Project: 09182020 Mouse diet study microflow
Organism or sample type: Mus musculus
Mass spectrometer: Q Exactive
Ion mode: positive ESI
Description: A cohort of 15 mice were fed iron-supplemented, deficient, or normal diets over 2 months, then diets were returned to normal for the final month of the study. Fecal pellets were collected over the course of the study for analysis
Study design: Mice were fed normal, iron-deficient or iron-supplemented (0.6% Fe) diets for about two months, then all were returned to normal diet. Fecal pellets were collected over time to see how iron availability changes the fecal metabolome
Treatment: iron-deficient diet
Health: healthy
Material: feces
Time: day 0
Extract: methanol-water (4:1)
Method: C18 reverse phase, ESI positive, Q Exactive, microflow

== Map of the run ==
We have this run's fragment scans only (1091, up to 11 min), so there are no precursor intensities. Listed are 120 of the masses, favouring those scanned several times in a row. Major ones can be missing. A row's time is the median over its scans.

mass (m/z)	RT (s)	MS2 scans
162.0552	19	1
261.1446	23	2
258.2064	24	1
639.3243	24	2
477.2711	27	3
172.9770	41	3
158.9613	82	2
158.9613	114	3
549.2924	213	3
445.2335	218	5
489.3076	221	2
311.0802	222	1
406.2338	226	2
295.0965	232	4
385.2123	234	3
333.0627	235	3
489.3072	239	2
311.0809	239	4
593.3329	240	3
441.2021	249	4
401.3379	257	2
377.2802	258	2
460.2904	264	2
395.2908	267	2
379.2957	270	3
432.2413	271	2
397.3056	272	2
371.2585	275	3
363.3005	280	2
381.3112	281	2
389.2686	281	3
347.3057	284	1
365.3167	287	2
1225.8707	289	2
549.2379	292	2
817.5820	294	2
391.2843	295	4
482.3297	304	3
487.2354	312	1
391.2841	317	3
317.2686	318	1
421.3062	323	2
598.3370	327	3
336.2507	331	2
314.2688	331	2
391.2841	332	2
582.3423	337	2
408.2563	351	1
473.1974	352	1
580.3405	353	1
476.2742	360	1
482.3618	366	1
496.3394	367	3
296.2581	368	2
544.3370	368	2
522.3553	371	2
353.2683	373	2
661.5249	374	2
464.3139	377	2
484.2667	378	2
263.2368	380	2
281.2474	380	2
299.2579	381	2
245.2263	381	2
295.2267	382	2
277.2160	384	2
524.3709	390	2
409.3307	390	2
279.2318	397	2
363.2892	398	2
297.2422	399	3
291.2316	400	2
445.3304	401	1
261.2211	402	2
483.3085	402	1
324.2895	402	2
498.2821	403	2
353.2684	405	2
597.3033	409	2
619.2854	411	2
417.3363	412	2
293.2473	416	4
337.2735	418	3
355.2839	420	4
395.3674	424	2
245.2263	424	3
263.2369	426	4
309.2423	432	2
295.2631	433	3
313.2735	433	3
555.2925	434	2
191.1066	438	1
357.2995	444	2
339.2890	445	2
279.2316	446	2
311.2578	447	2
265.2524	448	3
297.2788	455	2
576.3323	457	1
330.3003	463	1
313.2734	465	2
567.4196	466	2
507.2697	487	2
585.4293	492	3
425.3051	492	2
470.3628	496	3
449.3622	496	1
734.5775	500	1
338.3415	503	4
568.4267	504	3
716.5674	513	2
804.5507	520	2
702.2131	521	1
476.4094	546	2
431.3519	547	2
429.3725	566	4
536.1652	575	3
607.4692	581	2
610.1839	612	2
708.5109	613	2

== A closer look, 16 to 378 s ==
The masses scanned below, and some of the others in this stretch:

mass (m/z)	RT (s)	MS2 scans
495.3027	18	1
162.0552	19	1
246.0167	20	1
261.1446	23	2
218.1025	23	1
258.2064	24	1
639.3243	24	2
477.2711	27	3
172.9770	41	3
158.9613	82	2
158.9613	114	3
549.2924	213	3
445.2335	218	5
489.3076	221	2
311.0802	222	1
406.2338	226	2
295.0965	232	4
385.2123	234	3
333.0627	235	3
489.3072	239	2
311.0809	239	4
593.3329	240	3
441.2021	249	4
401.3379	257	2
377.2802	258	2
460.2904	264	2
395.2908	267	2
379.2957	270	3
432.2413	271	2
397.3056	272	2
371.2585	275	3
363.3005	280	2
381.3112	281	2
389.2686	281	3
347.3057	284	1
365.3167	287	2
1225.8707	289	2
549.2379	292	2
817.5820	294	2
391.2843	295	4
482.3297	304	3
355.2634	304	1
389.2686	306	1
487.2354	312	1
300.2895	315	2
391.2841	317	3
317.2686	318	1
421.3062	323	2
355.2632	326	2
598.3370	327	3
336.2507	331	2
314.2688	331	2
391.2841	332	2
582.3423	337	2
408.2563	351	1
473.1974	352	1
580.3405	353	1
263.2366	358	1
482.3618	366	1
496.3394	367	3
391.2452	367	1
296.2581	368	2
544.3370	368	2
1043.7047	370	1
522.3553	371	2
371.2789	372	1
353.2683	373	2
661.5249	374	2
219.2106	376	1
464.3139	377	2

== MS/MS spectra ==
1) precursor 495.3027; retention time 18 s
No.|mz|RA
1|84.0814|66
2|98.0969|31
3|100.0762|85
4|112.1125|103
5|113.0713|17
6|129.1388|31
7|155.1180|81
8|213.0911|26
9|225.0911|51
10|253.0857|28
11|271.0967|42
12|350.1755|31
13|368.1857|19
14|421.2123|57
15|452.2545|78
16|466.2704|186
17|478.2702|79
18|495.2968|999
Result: Low-mass fragments fit 155.1180 C8H15N2O+, 129.1388 C7H17N2+, 113.0713 C5H9N2O+, 112.1125 C7H14N+, 100.0762 C5H10NO+, 98.0969 C6H12N+, 84.0814 C5H10N+.

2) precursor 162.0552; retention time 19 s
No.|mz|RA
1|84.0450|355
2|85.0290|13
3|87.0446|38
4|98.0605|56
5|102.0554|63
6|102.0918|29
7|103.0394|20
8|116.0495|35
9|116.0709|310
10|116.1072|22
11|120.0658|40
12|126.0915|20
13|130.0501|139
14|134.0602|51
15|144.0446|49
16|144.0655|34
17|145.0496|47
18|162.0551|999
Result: Ion formula C9H8NO2+; adduct and structure open.

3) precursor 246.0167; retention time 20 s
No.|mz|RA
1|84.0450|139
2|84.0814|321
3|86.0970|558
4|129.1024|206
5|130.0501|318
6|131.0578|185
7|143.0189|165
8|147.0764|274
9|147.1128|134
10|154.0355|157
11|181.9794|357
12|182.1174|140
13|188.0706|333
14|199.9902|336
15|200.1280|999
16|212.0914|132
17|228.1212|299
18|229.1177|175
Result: Low-mass fragments fit 130.0501 C5H8NO3+, 84.0450 C4H6NO+.

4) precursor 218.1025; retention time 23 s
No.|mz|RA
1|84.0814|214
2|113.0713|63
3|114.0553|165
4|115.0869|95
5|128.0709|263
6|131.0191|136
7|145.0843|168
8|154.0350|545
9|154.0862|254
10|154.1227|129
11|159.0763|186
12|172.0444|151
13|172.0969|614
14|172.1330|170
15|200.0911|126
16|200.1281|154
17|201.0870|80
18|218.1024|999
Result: Ion formula C9H16NO5+; adduct and structure open.

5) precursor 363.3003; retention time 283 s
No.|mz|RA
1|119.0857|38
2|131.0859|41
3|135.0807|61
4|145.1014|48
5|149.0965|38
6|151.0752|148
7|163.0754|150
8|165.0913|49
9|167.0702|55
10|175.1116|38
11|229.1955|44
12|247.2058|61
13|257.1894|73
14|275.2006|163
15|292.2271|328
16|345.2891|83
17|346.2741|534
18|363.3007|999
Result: Ion formula C22H39N2O2+; adduct and structure open. Estimated probability 0.97.
Peak formulas, by exact mass:
- 363.3007 C22H39N2O2+ (precursor)
- 346.2741 C22H36NO2+ loss of NH3
- 292.2271 C18H30NO2+ loss of C4H9N
- 275.2006 C18H27O2+ loss of C4H12N2
- 247.2058 C17H27O+
- 229.1955 C17H25+
- 175.1116 C12H15O+
- 165.0913 C10H13O2+
- 163.0754 C10H11O2+
- 151.0752 C9H11O2+
- 149.0965 C10H13O+
- 145.1014 C11H13+
- 135.0807 C9H11O+
- 131.0859 C10H11+
- 119.0857 C9H11+

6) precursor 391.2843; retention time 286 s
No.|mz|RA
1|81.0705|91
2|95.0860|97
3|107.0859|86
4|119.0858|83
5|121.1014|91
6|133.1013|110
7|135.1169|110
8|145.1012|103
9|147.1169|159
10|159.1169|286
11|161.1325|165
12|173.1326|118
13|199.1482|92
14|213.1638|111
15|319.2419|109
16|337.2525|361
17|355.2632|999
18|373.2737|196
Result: Ion C24H39O4+, likely [M+H]+ of C24H38O4; structure open. Estimated probability 0.80. Likely class: Steroids and steroid derivatives.
Ranked candidates for C24H38O4 [M+H]+:
- CC(CCC(=O)O)C1CCC2C3CC(=O)C4CC(O)CCC4(C)C3CCC12C: 9%
- 3beta,7beta-Dihydroxychol-5-en-24-oic Acid, CC(CCC(=O)O)C1CCC2C3C(O)C=C4CC(O)CCC4(C)C3CCC12C: 5%
- not listed: 86%
Peak formulas, by exact mass:
- 373.2737 C24H37O3+ loss of H2O
- 355.2632 C24H35O2+ loss of 2 H2O
- 337.2525 C24H33O+ loss of 3 H2O
- 319.2419 C24H31+
- 213.1638 C16H21+
- 199.1482 C15H19+
- 173.1326 C13H17+
- 161.1325 C12H17+
- 159.1169 C12H15+
- 147.1169 C11H15+
- 145.1012 C11H13+
- 133.1013 C10H13+
- 119.0858 C9H11+
- 107.0859 C8H11+
- 95.0860 C7H11+
- 81.0705 C6H9+

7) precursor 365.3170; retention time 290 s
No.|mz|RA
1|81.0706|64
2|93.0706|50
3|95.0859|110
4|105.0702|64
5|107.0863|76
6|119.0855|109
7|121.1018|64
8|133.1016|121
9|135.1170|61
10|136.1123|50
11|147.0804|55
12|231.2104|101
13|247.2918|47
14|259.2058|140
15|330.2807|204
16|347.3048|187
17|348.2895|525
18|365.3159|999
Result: Ion formula C22H41N2O2+; adduct and structure open. Estimated probability 0.99.
Peak formulas, by exact mass:
- 365.3159 C22H41N2O2+ (precursor)
- 348.2895 C22H38NO2+ loss of NH3
- 330.2807 C22H36NO+ loss of H2O + NH3
- 231.2104 C17H27+
- 147.0804 C10H11O+
- 136.1123 C9H14N+
- 133.1016 C10H13+
- 119.0855 C9H11+
- 107.0863 C8H11+
- 105.0702 C8H9+
- 95.0859 C7H11+
- 93.0706 C7H9+
- 81.0706 C6H9+

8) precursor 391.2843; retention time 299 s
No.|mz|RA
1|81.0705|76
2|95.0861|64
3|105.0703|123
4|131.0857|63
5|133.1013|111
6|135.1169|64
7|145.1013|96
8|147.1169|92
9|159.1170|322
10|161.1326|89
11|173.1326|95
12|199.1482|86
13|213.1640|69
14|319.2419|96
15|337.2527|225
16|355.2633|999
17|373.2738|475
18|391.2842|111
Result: Ion C24H39O4+, likely [M+H]+ of C24H38O4; structure open. Estimated probability 0.81. Likely class: Steroids and steroid derivatives.
Ranked candidates for C24H38O4 [M+H]+:
- CC(CCC(=O)O)C1CCC2C3CC(=O)C4CC(O)CCC4(C)C3CCC12C: 9%
- 3beta,7beta-Dihydroxychol-5-en-24-oic Acid, CC(CCC(=O)O)C1CCC2C3C(O)C=C4CC(O)CCC4(C)C3CCC12C: 5%
- not listed: 86%
Peak formulas, by exact mass:
- 391.2842 C24H39O4+ (precursor)
- 373.2738 C24H37O3+ loss of H2O
- 355.2633 C24H35O2+ loss of 2 H2O
- 337.2527 C24H33O+ loss of 3 H2O
- 319.2419 C24H31+
- 213.1640 C16H21+
- 199.1482 C15H19+
- 173.1326 C13H17+
- 161.1326 C12H17+
- 159.1170 C12H15+
- 147.1169 C11H15+
- 145.1013 C11H13+
- 133.1013 C10H13+
- 131.0857 C10H11+
- 105.0703 C8H9+
- 95.0861 C7H11+
- 81.0705 C6H9+

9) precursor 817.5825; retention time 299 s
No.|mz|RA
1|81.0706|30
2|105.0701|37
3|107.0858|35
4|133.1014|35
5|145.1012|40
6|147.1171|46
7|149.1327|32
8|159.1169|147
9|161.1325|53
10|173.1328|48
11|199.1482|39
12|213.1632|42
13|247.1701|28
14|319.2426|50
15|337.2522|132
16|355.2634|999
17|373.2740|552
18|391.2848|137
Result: Ion formula C48H81O10+; adduct and structure open. Estimated probability 1.00. Likely class: Steroids and steroid derivatives.
Peak formulas, by exact mass:
- 391.2848 C24H39O4+
- 373.2740 C24H37O3+
- 355.2634 C24H35O2+
- 319.2426 C24H31+
- 173.1328 C13H17+
- 161.1325 C12H17+
- 159.1169 C12H15+
- 147.1171 C11H15+
- 145.1012 C11H13+

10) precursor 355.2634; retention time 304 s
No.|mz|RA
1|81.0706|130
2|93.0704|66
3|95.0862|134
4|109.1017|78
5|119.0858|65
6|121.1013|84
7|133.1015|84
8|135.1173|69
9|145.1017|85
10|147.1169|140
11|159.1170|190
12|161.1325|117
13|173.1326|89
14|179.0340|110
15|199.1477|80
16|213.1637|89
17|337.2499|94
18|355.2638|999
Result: Ion formula C24H35O2+; adduct and structure open. Estimated probability 1.00. Likely class: Steroids and steroid derivatives. May be an in-source fragment.
Peak formulas, by exact mass:
- 355.2638 C24H35O2+ (precursor)
- 213.1637 C16H21+
- 199.1477 C15H19+
- 173.1326 C13H17+
- 161.1325 C12H17+
- 159.1170 C12H15+
- 147.1169 C11H15+
- 145.1017 C11H13+
- 133.1015 C10H13+
- 119.0858 C9H11+
- 109.1017 C8H13+
- 95.0862 C7H11+
- 93.0704 C7H9+
- 81.0706 C6H9+

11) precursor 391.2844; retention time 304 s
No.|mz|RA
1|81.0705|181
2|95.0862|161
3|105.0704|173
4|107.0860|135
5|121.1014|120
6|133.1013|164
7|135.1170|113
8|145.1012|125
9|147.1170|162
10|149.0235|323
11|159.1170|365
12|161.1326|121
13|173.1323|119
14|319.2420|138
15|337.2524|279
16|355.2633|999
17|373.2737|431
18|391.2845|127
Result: Ion C24H39O4+, likely [M+H]+ of C24H38O4; structure open. Estimated probability 0.80.
Ranked candidates for C24H38O4 [M+H]+:
- CC(CCC(=O)O)C1CCC2C3CC(=O)C4CC(O)CCC4(C)C3CCC12C: 9%
- 3beta,7beta-Dihydroxychol-5-en-24-oic Acid, CC(CCC(=O)O)C1CCC2C3C(O)C=C4CC(O)CCC4(C)C3CCC12C: 5%
- not listed: 86%
Peak formulas, by exact mass:
- 391.2845 C24H39O4+ (precursor)
- 373.2737 C24H37O3+ loss of H2O
- 355.2633 C24H35O2+ loss of 2 H2O
- 337.2524 C24H33O+ loss of 3 H2O
- 319.2420 C24H31+
- 173.1323 C13H17+
- 161.1326 C12H17+
- 159.1170 C12H15+
- 149.0235 C8H5O3+
- 147.1170 C11H15+
- 145.1012 C11H13+
- 133.1013 C10H13+
- 107.0860 C8H11+
- 105.0704 C8H9+
- 95.0862 C7H11+
- 81.0705 C6H9+

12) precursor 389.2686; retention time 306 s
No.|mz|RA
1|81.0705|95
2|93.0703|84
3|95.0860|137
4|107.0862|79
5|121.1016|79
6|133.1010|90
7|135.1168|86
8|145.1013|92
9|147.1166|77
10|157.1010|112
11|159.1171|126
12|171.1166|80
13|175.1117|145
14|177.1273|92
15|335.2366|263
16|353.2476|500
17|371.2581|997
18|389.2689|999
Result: Ion formula C24H37O4+; adduct and structure open. Estimated probability 1.00.
Peak formulas, by exact mass:
- 389.2689 C24H37O4+ (precursor)
- 371.2581 C24H35O3+ loss of H2O
- 353.2476 C24H33O2+ loss of 2 H2O
- 177.1273 C12H17O+
- 175.1117 C12H15O+
- 171.1166 C13H15+
- 159.1171 C12H15+
- 157.1010 C12H13+
- 147.1166 C11H15+
- 145.1013 C11H13+
- 133.1010 C10H13+
- 107.0862 C8H11+
- 95.0860 C7H11+
- 93.0703 C7H9+
- 81.0705 C6H9+

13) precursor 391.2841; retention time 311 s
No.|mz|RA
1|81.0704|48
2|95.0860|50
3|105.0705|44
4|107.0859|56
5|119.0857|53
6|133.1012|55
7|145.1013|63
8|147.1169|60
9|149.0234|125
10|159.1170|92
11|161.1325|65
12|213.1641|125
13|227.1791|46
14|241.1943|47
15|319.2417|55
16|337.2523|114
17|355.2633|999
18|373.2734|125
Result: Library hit: cholic acid; C24H40O5; [M+H-H2O]+; CC(CCC(=O)O)C1CCC2C3C(O)CC4CC(O)CCC4(C)C3CC(O)C12C. No standard was run, so an isomer is possible.
Peak formulas, by exact mass:
- 355.2633 C24H35O2+ loss of 2 H2O
- 227.1791 C17H23+
- 213.1641 C16H21+
- 161.1325 C12H17+
- 159.1170 C12H15+
- 149.0234 C8H5O3+
- 147.1169 C11H15+
- 145.1013 C11H13+
- 133.1012 C10H13+
- 119.0857 C9H11+
- 107.0859 C8H11+
- 105.0705 C8H9+
- 95.0860 C7H11+
- 81.0704 C6H9+

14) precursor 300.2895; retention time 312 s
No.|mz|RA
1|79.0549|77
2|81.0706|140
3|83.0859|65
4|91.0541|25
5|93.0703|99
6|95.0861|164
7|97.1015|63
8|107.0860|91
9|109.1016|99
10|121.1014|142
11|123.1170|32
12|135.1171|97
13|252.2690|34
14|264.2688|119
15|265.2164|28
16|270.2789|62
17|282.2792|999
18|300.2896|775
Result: Ion formula C18H38NO2+; adduct and structure open. Estimated probability 1.00.
Peak formulas, by exact mass:
- 300.2896 C18H38NO2+ (precursor)
- 282.2792 C18H36NO+ loss of H2O
- 270.2789 C17H36NO+ loss of CH2O
- 264.2688 C18H34N+ loss of 2 H2O
- 109.1016 C8H13+
- 107.0860 C8H11+
- 97.1015 C7H13+
- 95.0861 C7H11+
- 93.0703 C7H9+
- 83.0859 C6H11+
- 81.0706 C6H9+
- 79.0549 C6H7+

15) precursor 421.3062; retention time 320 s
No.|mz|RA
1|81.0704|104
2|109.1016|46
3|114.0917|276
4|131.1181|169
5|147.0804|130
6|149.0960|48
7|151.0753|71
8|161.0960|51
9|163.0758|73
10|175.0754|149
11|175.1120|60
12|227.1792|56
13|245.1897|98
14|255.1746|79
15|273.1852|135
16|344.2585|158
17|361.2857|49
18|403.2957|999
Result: Ion C24H41N2O4+, likely [M+H]+ of C24H40N2O4; structure open. Estimated probability 0.81.
Peak formulas, by exact mass:
- 403.2957 C24H39N2O3+ loss of H2O
- 361.2857 C22H37N2O2+ loss of C2H4O2
- 344.2585 C22H34NO2+ loss of C2H7NO2
- 273.1852 C18H25O2+
- 245.1897 C17H25O+
- 227.1792 C17H23+
- 175.1120 C12H15O+
- 175.0754 C11H11O2+
- 163.0758 C10H11O2+
- 161.0960 C11H13O+
- 151.0753 C9H11O2+
- 149.0960 C10H13O+
- 147.0804 C10H11O+
- 131.1181 C6H15N2O+
- 114.0917 C6H12NO+
- 109.1016 C8H13+
- 81.0704 C6H9+

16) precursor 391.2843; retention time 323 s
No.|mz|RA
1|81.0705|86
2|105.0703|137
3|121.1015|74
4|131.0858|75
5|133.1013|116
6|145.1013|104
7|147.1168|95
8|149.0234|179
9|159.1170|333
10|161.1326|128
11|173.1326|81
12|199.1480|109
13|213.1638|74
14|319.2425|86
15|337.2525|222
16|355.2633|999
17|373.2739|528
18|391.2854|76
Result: Ion C24H39O4+, likely [M+H]+ of C24H38O4; structure open. Estimated probability 0.80. Likely class: Steroids and steroid derivatives.
Ranked candidates for C24H38O4 [M+H]+:
- CC(CCC(=O)O)C1CCC2C3CC(=O)C4CC(O)CCC4(C)C3CCC12C: 9%
- 3beta,7beta-Dihydroxychol-5-en-24-oic Acid, CC(CCC(=O)O)C1CCC2C3C(O)C=C4CC(O)CCC4(C)C3CCC12C: 5%
- not listed: 86%
Peak formulas, by exact mass:
- 391.2854 C24H39O4+ (precursor)
- 373.2739 C24H37O3+ loss of H2O
- 355.2633 C24H35O2+ loss of 2 H2O
- 337.2525 C24H33O+ loss of 3 H2O
- 319.2425 C24H31+
- 213.1638 C16H21+
- 199.1480 C15H19+
- 173.1326 C13H17+
- 161.1326 C12H17+
- 159.1170 C12H15+
- 149.0234 C8H5O3+
- 147.1168 C11H15+
- 145.1013 C11H13+
- 133.1013 C10H13+
- 131.0858 C10H11+
- 105.0703 C8H9+
- 81.0705 C6H9+

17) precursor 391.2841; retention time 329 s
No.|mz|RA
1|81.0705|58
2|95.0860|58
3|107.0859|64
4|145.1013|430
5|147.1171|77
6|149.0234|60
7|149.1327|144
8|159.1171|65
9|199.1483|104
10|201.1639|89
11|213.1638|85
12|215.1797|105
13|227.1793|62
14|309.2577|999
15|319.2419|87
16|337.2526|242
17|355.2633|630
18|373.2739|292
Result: [M+H]+ of 12-Ketolithocholic acid (C24H38O4); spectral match. CC(CCC(=O)O)C1CCC2C3CCC4CC(O)CCC4(C)C3CC(=O)C12C No standard was run, so an isomer is possible.
Peak formulas, by exact mass:
- 373.2739 C24H37O3+ loss of H2O
- 355.2633 C24H35O2+ loss of 2 H2O
- 337.2526 C24H33O+ loss of 3 H2O
- 319.2419 C24H31+
- 309.2577 C23H33+
- 227.1793 C17H23+
- 215.1797 C16H23+
- 213.1638 C16H21+
- 201.1639 C15H21+
- 199.1483 C15H19+
- 159.1171 C12H15+
- 149.1327 C11H17+
- 147.1171 C11H15+
- 145.1013 C11H13+
- 107.0859 C8H11+
- 95.0860 C7H11+
- 81.0705 C6H9+

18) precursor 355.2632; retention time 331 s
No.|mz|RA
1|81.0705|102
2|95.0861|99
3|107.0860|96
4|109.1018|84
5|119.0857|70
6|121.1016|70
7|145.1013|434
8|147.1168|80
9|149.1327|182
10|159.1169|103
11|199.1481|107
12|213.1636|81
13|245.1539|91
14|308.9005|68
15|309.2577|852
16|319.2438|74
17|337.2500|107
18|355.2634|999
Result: Ion formula C24H35O2+; adduct and structure open. Estimated probability 1.00. Likely class: Steroids and steroid derivatives. May be an in-source fragment.
Peak formulas, by exact mass:
- 355.2634 C24H35O2+ (precursor)
- 319.2438 C24H31+ loss of 2 H2O
- 309.2577 C23H33+ loss of CH2O2
- 245.1539 C16H21O2+
- 213.1636 C16H21+
- 199.1481 C15H19+
- 159.1169 C12H15+
- 149.1327 C11H17+
- 147.1168 C11H15+
- 145.1013 C11H13+
- 119.0857 C9H11+
- 109.1018 C8H13+
- 107.0860 C8H11+
- 95.0861 C7H11+
- 81.0705 C6H9+

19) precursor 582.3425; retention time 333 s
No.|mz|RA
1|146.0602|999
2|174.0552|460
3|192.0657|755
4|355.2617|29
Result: Ion formula C34H48NO7+; adduct and structure open. Estimated probability 0.98. Likely class: Steroids and steroid derivatives.
Peak formulas, by exact mass:
- 192.0657 C10H10NO3+
- 174.0552 C10H8NO2+
- 146.0602 C9H8NO+

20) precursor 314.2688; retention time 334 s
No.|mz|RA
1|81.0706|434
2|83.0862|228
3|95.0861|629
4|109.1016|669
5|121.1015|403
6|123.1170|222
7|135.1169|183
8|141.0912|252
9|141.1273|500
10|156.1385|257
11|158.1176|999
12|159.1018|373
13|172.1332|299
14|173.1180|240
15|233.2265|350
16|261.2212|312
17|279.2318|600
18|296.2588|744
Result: Ion formula C18H36NO3+; adduct and structure open. Estimated probability 0.99. Likely class: Fatty Acyls.
Peak formulas, by exact mass:
- 296.2588 C18H34NO2+ loss of H2O
- 279.2318 C18H31O2+ loss of H2O + NH3
- 261.2212 C18H29O+ loss of 2 H2O + NH3
- 233.2265 C17H29+
- 173.1180 C9H17O3+
- 172.1332 C9H18NO2+
- 159.1018 C8H15O3+
- 158.1176 C8H16NO2+
- 156.1385 C9H18NO+
- 141.1273 C9H17O+
- 141.0912 C8H13O2+
- 123.1170 C9H15+
- 109.1016 C8H13+
- 95.0861 C7H11+
- 83.0862 C6H11+
- 81.0706 C6H9+

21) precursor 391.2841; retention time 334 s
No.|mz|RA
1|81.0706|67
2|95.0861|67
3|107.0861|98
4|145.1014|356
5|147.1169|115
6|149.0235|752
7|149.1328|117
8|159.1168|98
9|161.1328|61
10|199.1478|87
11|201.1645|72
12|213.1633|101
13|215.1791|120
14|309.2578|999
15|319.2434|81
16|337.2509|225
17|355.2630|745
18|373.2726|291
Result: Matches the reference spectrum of 12-Ketolithocholic acid. Formula C24H38O4, ion [M+H]+, structure CC(CCC(=O)O)C1CCC2C3CCC4CC(O)CCC4(C)C3CC(=O)C12C. A positional isomer or stereoisomer could give the same spectrum. Class: Lipids and lipid-like molecules > Steroids and steroid derivatives.
Peak formulas, by exact mass:
- 355.2630 C24H35O2+ loss of 2 H2O
- 319.2434 C24H31+
- 309.2578 C23H33+
- 215.1791 C16H23+
- 213.1633 C16H21+
- 201.1645 C15H21+
- 199.1478 C15H19+
- 161.1328 C12H17+
- 159.1168 C12H15+
- 149.1328 C11H17+
- 149.0235 C8H5O3+
- 147.1169 C11H15+
- 145.1014 C11H13+
- 107.0861 C8H11+
- 95.0861 C7H11+
- 81.0706 C6H9+

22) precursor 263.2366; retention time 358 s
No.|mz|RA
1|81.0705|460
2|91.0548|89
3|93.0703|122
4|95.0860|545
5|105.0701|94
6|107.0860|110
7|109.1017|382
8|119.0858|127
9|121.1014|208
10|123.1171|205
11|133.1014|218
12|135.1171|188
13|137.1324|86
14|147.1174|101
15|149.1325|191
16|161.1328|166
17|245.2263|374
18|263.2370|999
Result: Ion formula C18H31O+; adduct and structure open. Estimated probability 1.00.
Peak formulas, by exact mass:
- 263.2370 C18H31O+ (precursor)
- 245.2263 C18H29+ loss of H2O
- 161.1328 C12H17+
- 149.1325 C11H17+
- 147.1174 C11H15+
- 137.1324 C10H17+
- 133.1014 C10H13+
- 123.1171 C9H15+
- 119.0858 C9H11+
- 109.1017 C8H13+
- 107.0860 C8H11+
- 105.0701 C8H9+
- 95.0860 C7H11+
- 93.0703 C7H9+
- 91.0548 C7H7+
- 81.0705 C6H9+

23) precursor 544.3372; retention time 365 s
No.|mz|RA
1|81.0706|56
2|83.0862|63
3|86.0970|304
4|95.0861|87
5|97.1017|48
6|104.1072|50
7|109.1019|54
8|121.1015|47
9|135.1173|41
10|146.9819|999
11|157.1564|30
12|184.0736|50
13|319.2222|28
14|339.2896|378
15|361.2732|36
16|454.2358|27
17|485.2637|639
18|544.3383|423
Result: Likely the lipid LPC 18:1 (C26H52NO7P, [M+Na]+). Estimated probability 0.88.
Peak formulas, by exact mass:
- 544.3383 C26H52NNaO7P+ (precursor)
- 485.2637 C23H43NaO7P+ loss of C3H9N
- 339.2896 C21H39O3+
- 146.9819 C2H5NaO4P+
- 109.1019 C8H13+
- 104.1072 C5H14NO+
- 97.1017 C7H13+
- 95.0861 C7H11+
- 86.0970 C5H12N+
- 83.0862 C6H11+
- 81.0706 C6H9+

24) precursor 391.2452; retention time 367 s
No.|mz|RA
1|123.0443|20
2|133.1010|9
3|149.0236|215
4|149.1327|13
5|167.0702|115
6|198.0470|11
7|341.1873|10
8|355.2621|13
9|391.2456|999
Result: Ion C21H36NaO5+, likely [M+Na]+ of C21H36O5; structure open. Estimated probability 0.90.
Peak formulas, by exact mass:
- 391.2456 C21H36NaO5+ (precursor)
- 167.0702 C9H11O3+
- 149.1327 C11H17+
- 149.0236 C8H5O3+
- 133.1010 C10H13+
- 123.0443 C7H7O2+

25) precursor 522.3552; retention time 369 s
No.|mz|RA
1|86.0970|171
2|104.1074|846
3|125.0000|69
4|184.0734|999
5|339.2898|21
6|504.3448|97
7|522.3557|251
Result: Comes out with scan 23, and together they fit one molecule, C26H52NO7P, as [M+Na]+ there and [M+H]+ here. Lipid: LPC 18:1 (C26H52NO7P, [M+H]+). Double-bond position and branching are not determined.
Peak formulas, by exact mass:
- 522.3557 C26H53NO7P+ (precursor)
- 504.3448 C26H51NO6P+ loss of H2O
- 184.0734 C5H15NO4P+
- 125.0000 C2H6O4P+
- 104.1074 C5H14NO+
- 86.0970 C5H12N+

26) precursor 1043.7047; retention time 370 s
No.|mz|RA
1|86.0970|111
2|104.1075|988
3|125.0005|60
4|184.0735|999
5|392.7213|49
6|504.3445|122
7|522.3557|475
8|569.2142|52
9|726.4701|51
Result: Appears at about the same time as scan 23, and the two masses fit one molecule, C26H52NO7P, as [M+Na]+ there and [2M+H]+ here. So this ion is probably C52H105N2O14P2+.
Peak formulas, by exact mass:
- 726.4701 C32H74NO12P2+
- 504.3445 C26H51NO6P+
- 184.0735 C5H15NO4P+
- 125.0005 C2H6O4P+
- 104.1075 C5H14NO+
- 86.0970 C5H12N+

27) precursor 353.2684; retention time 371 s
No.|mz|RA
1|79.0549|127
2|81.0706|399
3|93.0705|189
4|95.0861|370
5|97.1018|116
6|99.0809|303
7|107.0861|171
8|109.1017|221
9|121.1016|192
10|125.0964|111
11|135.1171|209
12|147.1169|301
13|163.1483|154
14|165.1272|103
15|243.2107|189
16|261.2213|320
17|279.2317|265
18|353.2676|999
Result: Ion formula C21H37O4+; adduct and structure open. Estimated probability 1.00.
Peak formulas, by exact mass:
- 353.2676 C21H37O4+ (precursor)
- 279.2317 C18H31O2+ loss of C3H6O2
- 261.2213 C18H29O+ loss of C3H8O3
- 243.2107 C18H27+
- 165.1272 C11H17O+
- 163.1483 C12H19+
- 147.1169 C11H15+
- 125.0964 C8H13O+
- 109.1017 C8H13+
- 107.0861 C8H11+
- 99.0809 C6H11O+
- 97.1018 C7H13+
- 95.0861 C7H11+
- 93.0705 C7H9+
- 81.0706 C6H9+
- 79.0549 C6H7+

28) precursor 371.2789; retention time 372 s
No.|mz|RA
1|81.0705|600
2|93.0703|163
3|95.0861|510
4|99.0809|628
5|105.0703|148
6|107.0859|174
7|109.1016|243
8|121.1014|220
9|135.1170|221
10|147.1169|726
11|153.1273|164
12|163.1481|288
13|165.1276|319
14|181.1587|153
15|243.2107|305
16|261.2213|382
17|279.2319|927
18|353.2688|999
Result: Likely the lipid MG 18:2;O (C21H38O5, [M+H]+). Estimated probability 0.71.
Peak formulas, by exact mass:
- 353.2688 C21H37O4+ loss of H2O
- 279.2319 C18H31O2+ loss of C3H8O3
- 261.2213 C18H29O+
- 243.2107 C18H27+
- 181.1587 C12H21O+
- 165.1276 C11H17O+
- 163.1481 C12H19+
- 153.1273 C10H17O+
- 147.1169 C11H15+
- 109.1016 C8H13+
- 107.0859 C8H11+
- 105.0703 C8H9+
- 99.0809 C6H11O+
- 95.0861 C7H11+
- 93.0703 C7H9+
- 81.0705 C6H9+

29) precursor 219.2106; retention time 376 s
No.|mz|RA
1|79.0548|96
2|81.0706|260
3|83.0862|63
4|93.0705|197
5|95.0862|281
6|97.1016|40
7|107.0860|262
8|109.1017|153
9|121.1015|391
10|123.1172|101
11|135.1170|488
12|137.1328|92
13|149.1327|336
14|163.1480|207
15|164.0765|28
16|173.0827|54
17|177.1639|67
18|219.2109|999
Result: Ion formula C16H27+; adduct and structure open. Estimated probability 1.00.
Peak formulas, by exact mass:
- 219.2109 C16H27+ (precursor)
- 177.1639 C13H21+ loss of C3H6
- 163.1480 C12H19+ loss of C4H8
- 149.1327 C11H17+ loss of C5H10
- 137.1328 C10H17+ loss of C6H10
- 123.1172 C9H15+ loss of C7H12
- 109.1017 C8H13+
- 107.0860 C8H11+
- 97.1016 C7H13+
- 95.0862 C7H11+
- 93.0705 C7H9+
- 83.0862 C6H11+
- 81.0706 C6H9+
- 79.0548 C6H7+

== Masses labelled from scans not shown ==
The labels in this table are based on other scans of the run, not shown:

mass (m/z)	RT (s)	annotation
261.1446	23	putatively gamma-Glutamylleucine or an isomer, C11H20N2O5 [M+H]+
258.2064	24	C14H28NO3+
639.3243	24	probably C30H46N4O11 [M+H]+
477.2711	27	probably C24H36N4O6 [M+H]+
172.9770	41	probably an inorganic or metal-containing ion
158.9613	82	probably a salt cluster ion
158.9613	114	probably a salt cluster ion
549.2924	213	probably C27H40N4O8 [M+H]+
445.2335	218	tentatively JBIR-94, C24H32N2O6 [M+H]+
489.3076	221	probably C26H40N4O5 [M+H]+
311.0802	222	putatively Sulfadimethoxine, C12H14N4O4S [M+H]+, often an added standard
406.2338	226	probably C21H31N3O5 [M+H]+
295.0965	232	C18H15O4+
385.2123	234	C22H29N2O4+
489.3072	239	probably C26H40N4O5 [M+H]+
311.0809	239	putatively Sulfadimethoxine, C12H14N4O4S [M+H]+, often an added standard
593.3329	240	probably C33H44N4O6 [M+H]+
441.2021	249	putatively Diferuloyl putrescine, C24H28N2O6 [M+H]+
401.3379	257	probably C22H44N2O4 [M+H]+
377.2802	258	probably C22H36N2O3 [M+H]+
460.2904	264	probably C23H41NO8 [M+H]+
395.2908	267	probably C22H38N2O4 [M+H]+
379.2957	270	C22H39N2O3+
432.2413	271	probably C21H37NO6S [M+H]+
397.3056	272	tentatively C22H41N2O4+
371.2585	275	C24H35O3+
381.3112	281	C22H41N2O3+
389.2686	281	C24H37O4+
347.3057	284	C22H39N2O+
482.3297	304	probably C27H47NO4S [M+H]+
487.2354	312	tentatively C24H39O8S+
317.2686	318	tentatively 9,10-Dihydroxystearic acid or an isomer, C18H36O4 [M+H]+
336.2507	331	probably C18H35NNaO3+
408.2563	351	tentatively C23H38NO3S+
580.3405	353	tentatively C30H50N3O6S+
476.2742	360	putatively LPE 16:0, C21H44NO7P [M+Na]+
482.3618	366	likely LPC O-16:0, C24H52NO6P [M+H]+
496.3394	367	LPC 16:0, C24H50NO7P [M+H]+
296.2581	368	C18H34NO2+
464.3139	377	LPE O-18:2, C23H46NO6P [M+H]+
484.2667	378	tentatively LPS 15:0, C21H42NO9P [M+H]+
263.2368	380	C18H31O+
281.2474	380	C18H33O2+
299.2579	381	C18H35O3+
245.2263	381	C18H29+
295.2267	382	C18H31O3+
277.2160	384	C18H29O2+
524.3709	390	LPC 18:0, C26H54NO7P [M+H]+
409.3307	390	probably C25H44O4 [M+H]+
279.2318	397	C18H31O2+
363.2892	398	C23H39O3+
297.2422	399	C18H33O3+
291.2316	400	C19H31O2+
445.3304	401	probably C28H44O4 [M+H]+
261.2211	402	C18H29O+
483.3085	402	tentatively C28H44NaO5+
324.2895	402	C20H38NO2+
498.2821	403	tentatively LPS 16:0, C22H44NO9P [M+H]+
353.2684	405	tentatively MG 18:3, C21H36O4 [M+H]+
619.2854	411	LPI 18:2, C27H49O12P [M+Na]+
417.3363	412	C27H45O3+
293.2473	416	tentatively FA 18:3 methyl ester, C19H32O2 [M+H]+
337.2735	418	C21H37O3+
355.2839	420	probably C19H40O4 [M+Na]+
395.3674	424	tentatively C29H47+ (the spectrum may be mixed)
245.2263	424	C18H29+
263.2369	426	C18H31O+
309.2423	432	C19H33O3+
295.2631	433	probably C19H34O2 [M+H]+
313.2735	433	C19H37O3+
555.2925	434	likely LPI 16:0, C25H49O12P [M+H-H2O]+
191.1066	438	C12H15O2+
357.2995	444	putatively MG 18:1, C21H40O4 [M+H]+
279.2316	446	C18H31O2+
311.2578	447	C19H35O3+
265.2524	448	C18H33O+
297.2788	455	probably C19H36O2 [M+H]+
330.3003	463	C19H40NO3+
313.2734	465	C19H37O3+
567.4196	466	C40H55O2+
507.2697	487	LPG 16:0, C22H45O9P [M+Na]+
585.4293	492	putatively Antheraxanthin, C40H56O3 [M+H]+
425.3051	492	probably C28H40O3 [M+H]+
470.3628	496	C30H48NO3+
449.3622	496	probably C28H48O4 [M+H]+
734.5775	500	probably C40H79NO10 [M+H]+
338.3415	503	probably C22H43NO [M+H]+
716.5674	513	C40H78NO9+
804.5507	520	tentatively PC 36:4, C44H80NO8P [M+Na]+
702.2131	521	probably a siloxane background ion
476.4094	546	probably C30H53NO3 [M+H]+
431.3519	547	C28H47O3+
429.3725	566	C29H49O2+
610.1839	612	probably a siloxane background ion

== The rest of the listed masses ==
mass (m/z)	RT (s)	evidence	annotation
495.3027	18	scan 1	no label
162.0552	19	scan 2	probably C9H8NO2+
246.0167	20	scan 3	no label
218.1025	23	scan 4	probably C9H16NO5+
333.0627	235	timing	probably [M+Na]+ of the molecule that gives 311.0809 (putatively Sulfadimethoxine), often an added standard
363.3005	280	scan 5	C22H39N2O2+
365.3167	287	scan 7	C22H41N2O2+
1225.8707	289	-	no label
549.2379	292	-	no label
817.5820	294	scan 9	C48H81O10+
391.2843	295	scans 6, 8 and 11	probably C24H38O4 [M+H]+
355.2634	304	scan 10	C24H35O2+
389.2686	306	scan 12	C24H37O4+
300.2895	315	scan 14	C18H38NO2+
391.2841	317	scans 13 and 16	putatively cholic acid, C24H40O5 [M+H-H2O]+
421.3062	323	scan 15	probably C24H40N2O4 [M+H]+
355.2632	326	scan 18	C24H35O2+
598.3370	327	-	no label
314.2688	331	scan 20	C18H36NO3+
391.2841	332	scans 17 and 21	putatively 12-Ketolithocholic acid, C24H38O4 [M+H]+
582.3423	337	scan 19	C34H48NO7+
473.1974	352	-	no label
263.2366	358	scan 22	C18H31O+
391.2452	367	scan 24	probably C21H36O5 [M+Na]+
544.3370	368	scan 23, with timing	probably [M+Na]+ of the molecule that gives 522.3553 (LPC 18:1)
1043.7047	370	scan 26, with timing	probably [2M+H]+ of the molecule that gives 522.3553 (LPC 18:1)
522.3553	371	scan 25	LPC 18:1, C26H52NO7P [M+H]+
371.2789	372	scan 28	likely MG 18:2;O, C21H38O5 [M+H]+
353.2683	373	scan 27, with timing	probably [M+H-H2O]+ of the molecule that gives 371.2789 (likely MG 18:2;O)
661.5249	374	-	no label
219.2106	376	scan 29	C16H27+
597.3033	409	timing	probably [M+H]+ of the molecule that gives 619.2854 (LPI 18:2)
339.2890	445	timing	probably [M+H-H2O]+ of the molecule that gives 357.2995 (putatively MG 18:1)
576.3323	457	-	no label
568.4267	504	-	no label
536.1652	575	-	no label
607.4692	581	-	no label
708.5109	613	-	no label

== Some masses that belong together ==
- At 239 s, 2 masses probably come from one molecule, putatively Sulfadimethoxine (C12H14N4O4S), often an added standard: 311.0809 [M+H]+ and 333.0627 [M+Na]+.
- At 371 s, 3 masses probably come from one molecule, LPC 18:1 (C26H52NO7P): 522.3553 [M+H]+, 544.3370 [M+Na]+ and 1043.7047 [2M+H]+.
- At 372 s, 2 masses probably come from one molecule, likely MG 18:2;O (C21H38O5): 371.2789 [M+H]+ and 353.2683 [M+H-H2O]+.
- At 411 s, 2 masses probably come from one molecule, LPI 18:2 (C27H49O12P): 619.2854 [M+Na]+ and 597.3033 [M+H]+.
- At 444 s, 2 masses probably come from one molecule, putatively MG 18:1 (C21H40O4): 357.2995 [M+H]+ and 339.2890 [M+H-H2O]+.